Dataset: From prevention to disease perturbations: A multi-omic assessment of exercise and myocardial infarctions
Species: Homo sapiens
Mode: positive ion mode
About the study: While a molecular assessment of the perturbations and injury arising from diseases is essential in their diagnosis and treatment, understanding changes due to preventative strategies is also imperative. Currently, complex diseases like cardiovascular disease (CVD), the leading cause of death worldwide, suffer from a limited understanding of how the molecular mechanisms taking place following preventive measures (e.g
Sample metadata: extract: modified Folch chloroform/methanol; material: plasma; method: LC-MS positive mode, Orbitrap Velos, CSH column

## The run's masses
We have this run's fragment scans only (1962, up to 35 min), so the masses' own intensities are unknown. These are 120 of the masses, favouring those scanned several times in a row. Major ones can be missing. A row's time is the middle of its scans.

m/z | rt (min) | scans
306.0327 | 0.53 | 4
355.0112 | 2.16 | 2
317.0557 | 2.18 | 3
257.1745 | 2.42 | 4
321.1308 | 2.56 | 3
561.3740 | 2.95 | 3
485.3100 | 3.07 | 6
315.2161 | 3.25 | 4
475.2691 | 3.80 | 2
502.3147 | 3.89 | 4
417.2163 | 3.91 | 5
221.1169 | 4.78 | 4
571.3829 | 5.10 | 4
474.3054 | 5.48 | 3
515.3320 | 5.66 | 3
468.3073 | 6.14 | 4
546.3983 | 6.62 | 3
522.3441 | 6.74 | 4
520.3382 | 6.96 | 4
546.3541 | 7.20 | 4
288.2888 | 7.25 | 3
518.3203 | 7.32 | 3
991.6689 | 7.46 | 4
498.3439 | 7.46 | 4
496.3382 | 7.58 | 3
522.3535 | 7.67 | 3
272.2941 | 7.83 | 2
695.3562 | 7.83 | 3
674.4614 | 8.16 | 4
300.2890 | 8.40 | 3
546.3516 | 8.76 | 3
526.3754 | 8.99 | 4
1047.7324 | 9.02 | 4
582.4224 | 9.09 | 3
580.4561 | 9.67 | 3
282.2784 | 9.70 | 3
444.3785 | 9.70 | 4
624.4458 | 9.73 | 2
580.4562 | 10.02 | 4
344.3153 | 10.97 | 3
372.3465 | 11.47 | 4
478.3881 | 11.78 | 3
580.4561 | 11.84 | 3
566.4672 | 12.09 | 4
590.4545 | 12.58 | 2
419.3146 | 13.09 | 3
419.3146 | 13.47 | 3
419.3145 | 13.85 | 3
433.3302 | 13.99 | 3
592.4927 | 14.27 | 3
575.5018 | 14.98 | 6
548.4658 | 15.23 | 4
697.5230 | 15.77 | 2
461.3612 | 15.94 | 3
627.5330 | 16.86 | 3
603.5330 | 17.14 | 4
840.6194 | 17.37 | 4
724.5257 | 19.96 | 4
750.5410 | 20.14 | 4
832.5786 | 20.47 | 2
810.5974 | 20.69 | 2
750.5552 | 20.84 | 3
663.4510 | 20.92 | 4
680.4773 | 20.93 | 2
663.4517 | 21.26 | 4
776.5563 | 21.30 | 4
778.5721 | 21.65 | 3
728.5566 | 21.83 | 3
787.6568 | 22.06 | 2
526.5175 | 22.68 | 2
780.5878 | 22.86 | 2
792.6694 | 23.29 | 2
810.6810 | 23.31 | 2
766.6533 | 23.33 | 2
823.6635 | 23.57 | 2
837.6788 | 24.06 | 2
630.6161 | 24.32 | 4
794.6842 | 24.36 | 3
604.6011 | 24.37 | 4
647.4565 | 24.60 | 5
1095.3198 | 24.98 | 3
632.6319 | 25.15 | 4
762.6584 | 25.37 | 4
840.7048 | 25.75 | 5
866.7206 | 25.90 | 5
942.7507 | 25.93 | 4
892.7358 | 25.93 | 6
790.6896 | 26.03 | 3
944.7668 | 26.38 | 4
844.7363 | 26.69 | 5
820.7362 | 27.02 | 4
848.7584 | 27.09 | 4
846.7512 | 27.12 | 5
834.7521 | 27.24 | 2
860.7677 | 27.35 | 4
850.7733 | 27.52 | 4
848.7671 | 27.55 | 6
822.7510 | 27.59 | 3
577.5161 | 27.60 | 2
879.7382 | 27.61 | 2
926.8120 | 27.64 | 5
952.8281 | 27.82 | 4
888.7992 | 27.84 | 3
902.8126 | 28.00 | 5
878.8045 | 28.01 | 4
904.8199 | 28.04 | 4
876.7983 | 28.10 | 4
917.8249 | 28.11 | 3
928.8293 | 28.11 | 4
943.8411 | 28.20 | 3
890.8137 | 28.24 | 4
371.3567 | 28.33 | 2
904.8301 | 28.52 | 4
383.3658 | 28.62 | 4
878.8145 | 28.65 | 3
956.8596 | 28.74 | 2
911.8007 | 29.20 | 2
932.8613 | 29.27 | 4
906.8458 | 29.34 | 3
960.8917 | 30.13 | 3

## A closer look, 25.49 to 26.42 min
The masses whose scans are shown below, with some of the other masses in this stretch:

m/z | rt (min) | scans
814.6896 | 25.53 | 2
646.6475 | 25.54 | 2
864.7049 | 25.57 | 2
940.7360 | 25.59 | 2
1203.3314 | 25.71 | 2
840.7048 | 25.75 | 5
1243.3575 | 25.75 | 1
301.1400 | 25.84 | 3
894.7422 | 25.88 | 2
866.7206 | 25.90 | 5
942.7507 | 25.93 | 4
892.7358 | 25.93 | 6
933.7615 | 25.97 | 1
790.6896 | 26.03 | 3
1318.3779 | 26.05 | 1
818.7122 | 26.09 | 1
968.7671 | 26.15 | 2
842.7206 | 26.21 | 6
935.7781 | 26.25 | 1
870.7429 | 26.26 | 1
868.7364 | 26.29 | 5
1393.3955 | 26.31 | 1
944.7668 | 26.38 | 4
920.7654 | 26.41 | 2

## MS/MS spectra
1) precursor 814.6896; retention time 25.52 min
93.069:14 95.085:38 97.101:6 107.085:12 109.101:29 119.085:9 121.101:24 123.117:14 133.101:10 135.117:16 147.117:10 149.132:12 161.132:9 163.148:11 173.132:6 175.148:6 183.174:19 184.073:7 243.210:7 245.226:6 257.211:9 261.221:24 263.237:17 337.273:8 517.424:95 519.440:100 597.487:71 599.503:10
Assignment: Level 3: TG 48:5 | C51H88O6 | [M+NH4]+. Only the total of carbons and double bonds is known.
Peak assignments:
599.503 C39H67O4+
597.487 C39H65O4+
519.440 C33H59O4+
517.424 C33H57O4+
337.273 C21H37O3+
263.237 C18H31O+
261.221 C18H29O+
257.211 C15H29O3+
245.226 C18H29+
243.210 C18H27+
183.174 C12H23O+
175.148 C13H19+
173.132 C13H17+
163.148 C12H19+
161.132 C12H17+
149.132 C11H17+
147.117 C11H15+
135.117 C10H15+
133.101 C10H13+
123.117 C9H15+
121.101 C9H13+
119.085 C9H11+
109.101 C8H13+
107.085 C8H11+
97.101 C7H13+
95.085 C7H11+
93.069 C7H9+

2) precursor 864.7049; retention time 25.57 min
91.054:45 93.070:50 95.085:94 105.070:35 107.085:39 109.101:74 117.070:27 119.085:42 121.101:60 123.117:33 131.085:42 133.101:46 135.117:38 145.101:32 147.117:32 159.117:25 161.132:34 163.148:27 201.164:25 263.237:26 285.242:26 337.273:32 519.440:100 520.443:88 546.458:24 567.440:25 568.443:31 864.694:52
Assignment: [M+NH4]+ of TG 52:8, C55H90O6 (rule-based lipid annotation). Only the total of carbons and double bonds is known.
Peak assignments:
567.440 C37H59O4+
519.440 C33H59O4+
337.273 C21H37O3+
285.242 C17H33O3+
263.237 C18H31O+
201.164 C15H21+
163.148 C12H19+
161.132 C12H17+
159.117 C12H15+
147.117 C11H15+
145.101 C11H13+
135.117 C10H15+
133.101 C10H13+
131.085 C10H11+
123.117 C9H15+
121.101 C9H13+
119.085 C9H11+
117.070 C9H9+
109.101 C8H13+
107.085 C8H11+
105.070 C8H9+
95.085 C7H11+
93.070 C7H9+
91.054 C7H7+

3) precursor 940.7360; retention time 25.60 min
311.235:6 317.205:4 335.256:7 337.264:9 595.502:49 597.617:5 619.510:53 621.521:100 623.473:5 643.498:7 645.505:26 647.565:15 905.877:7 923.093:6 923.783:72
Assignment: Best ion formula, uncertain: C61H98NO6+. Class: Glycerolipids.
Peak assignments:
647.565 C44H73NO2+•
621.521 C42H69O3+
619.510 C45H65N+•
597.617 C39H81O3+

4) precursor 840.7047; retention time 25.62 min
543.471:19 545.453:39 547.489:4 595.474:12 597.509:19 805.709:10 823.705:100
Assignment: Best ion formula, uncertain: C53H94NO6+. Class: Glycerolipids. This scan alone may not settle the call.
Peak assignments:
823.705 C53H93NO5+•
597.509 C36H69O6+

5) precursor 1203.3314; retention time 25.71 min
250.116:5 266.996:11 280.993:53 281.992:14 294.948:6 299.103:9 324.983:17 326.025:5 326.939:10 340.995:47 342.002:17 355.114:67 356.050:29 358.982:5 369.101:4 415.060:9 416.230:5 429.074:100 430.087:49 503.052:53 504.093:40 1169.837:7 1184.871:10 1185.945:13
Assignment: Likely siloxane background ion. This scan alone may not settle the call.

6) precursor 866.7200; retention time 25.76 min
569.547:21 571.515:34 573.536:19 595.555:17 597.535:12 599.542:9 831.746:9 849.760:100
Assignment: Best ion formula, uncertain: C55H96NO6+.

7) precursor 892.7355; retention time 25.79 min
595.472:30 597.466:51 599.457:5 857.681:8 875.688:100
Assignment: Best ion formula, uncertain: C57H98NO6+. Some main peaks are unassigned, so the spectrum may be mixed.

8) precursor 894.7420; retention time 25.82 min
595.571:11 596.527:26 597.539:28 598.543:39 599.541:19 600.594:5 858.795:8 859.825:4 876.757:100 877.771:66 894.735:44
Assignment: Best ion formula, uncertain: C57H98NO6+. What was isolated is the M+2 isotope of that ion.

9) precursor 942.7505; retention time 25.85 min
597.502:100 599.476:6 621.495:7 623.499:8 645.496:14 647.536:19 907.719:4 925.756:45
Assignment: Best ion formula, uncertain: C61H100NO6+.
Peak assignments:
907.719 C61H95O5+
645.496 C39H67NO6+•
597.502 C43H65O+

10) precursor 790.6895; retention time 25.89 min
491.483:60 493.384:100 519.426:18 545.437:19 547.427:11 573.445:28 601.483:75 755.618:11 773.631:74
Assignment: Best ion formula, uncertain: C49H92NO6+. Some main peaks are unassigned, so the spectrum may be mixed.

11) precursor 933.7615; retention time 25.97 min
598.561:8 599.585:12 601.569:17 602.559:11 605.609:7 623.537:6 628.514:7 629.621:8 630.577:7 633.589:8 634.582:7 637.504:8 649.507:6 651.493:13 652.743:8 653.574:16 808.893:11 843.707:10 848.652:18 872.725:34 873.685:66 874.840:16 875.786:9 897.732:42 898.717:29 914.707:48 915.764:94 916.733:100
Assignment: Best ion formula, uncertain: C59H101N2O6+. This ion alone may not settle the call.

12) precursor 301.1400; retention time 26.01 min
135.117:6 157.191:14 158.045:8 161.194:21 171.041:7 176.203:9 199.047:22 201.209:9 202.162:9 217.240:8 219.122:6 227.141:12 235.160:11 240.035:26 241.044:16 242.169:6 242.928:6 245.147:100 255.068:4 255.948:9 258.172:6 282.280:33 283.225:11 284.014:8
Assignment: Best ion formula, uncertain: C16H22NaO4+. This scan alone may not settle the call.

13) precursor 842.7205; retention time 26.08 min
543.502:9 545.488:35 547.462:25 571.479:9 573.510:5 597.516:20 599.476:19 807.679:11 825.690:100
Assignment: Best ion formula, uncertain: C53H96NO6+.

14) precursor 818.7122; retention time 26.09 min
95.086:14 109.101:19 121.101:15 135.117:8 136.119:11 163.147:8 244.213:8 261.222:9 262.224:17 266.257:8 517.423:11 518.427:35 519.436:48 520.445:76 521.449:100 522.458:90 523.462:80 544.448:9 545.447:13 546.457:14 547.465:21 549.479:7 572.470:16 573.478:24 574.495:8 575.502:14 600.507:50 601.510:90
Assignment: Ion formula C51H94NO6+; adduct and structure open. What was isolated is the M+2 isotope of that ion.

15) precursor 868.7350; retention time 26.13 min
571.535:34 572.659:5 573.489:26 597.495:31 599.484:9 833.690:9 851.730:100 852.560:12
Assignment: Ion formula C55H98NO6+; adduct and structure open.

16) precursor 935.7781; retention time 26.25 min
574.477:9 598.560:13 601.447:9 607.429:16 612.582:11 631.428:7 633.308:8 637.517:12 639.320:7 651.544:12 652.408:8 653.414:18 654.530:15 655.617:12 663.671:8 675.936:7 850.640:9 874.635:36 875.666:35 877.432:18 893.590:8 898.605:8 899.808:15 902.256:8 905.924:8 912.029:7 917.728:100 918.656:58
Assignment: Best ion formula, uncertain: C59H103N2O6+. This ion alone may not settle the call.

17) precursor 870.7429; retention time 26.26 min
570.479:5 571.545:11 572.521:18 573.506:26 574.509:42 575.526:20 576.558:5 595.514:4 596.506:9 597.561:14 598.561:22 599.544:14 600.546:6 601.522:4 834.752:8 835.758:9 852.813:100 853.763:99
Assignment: Best ion formula, uncertain: C55H98NO6+. What was isolated is the M+2 isotope of that ion.

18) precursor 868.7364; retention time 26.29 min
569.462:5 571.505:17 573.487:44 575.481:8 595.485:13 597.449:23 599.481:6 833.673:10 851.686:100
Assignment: Ion formula C55H98NO6+; adduct and structure open. This scan alone may not settle the call. Some main peaks are unassigned, so the spectrum may be mixed.

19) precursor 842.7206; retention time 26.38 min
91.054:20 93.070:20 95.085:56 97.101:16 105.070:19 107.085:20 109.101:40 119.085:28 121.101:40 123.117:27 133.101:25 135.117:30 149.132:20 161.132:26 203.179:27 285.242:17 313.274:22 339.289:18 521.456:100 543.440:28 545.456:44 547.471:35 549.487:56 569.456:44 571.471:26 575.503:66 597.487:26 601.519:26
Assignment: triacylglycerol; TG 50:5; C53H92O6; [M+NH4]+. Only the total of carbons and double bonds is known.
Peak assignments:
601.519 C39H69O4+
597.487 C39H65O4+
575.503 C37H67O4+
571.471 C37H63O4+
569.456 C37H61O4+
549.487 C35H65O4+
547.471 C35H63O4+
545.456 C35H61O4+
543.440 C35H59O4+
521.456 C33H61O4+
339.289 C21H39O3+
313.274 C19H37O3+
285.242 C17H33O3+
203.179 C15H23+
161.132 C12H17+
149.132 C11H17+
135.117 C10H15+
133.101 C10H13+
123.117 C9H15+
121.101 C9H13+
119.085 C9H11+
109.101 C8H13+
107.085 C8H11+
105.070 C8H9+
97.101 C7H13+
95.085 C7H11+
93.070 C7H9+
91.054 C7H7+

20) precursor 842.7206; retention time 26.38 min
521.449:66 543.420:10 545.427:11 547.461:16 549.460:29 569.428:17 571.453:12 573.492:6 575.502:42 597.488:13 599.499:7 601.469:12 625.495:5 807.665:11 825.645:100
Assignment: Ion formula C53H96NO6+; adduct and structure open. This scan alone may not settle the call. Some main peaks are unassigned, so the spectrum may be mixed.

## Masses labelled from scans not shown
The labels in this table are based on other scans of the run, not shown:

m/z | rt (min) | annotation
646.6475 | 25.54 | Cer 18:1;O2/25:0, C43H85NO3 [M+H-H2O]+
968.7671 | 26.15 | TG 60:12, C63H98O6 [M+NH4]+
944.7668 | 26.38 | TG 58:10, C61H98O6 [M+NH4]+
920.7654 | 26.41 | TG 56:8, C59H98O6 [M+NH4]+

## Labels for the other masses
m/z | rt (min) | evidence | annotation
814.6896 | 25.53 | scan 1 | TG 48:5, C51H88O6 [M+NH4]+
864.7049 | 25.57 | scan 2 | TG 52:8, C55H90O6 [M+NH4]+
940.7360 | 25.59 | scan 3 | tentatively C61H98NO6+
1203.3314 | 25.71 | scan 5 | probably a siloxane background ion
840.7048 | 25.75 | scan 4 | tentatively C53H94NO6+
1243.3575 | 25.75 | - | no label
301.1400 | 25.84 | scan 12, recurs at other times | tentatively C16H22NaO4+ (perhaps background, or a peak's tail)
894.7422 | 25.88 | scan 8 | perhaps an isotope peak of C57H98NO6+
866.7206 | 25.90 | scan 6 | tentatively C55H96NO6+
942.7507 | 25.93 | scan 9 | tentatively C61H100NO6+
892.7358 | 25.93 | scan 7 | tentatively C57H98NO6+ (the spectrum may be mixed)
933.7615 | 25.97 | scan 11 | tentatively C59H101N2O6+
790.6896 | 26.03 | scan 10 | tentatively C49H92NO6+ (the spectrum may be mixed)
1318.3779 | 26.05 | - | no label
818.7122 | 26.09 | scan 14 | perhaps an isotope peak of C51H94NO6+
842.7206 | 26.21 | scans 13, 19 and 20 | TG 50:5, C53H92O6 [M+NH4]+
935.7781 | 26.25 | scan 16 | tentatively C59H103N2O6+
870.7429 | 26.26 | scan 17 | perhaps an isotope peak of C55H98NO6+
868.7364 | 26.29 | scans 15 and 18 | probably C55H98NO6+
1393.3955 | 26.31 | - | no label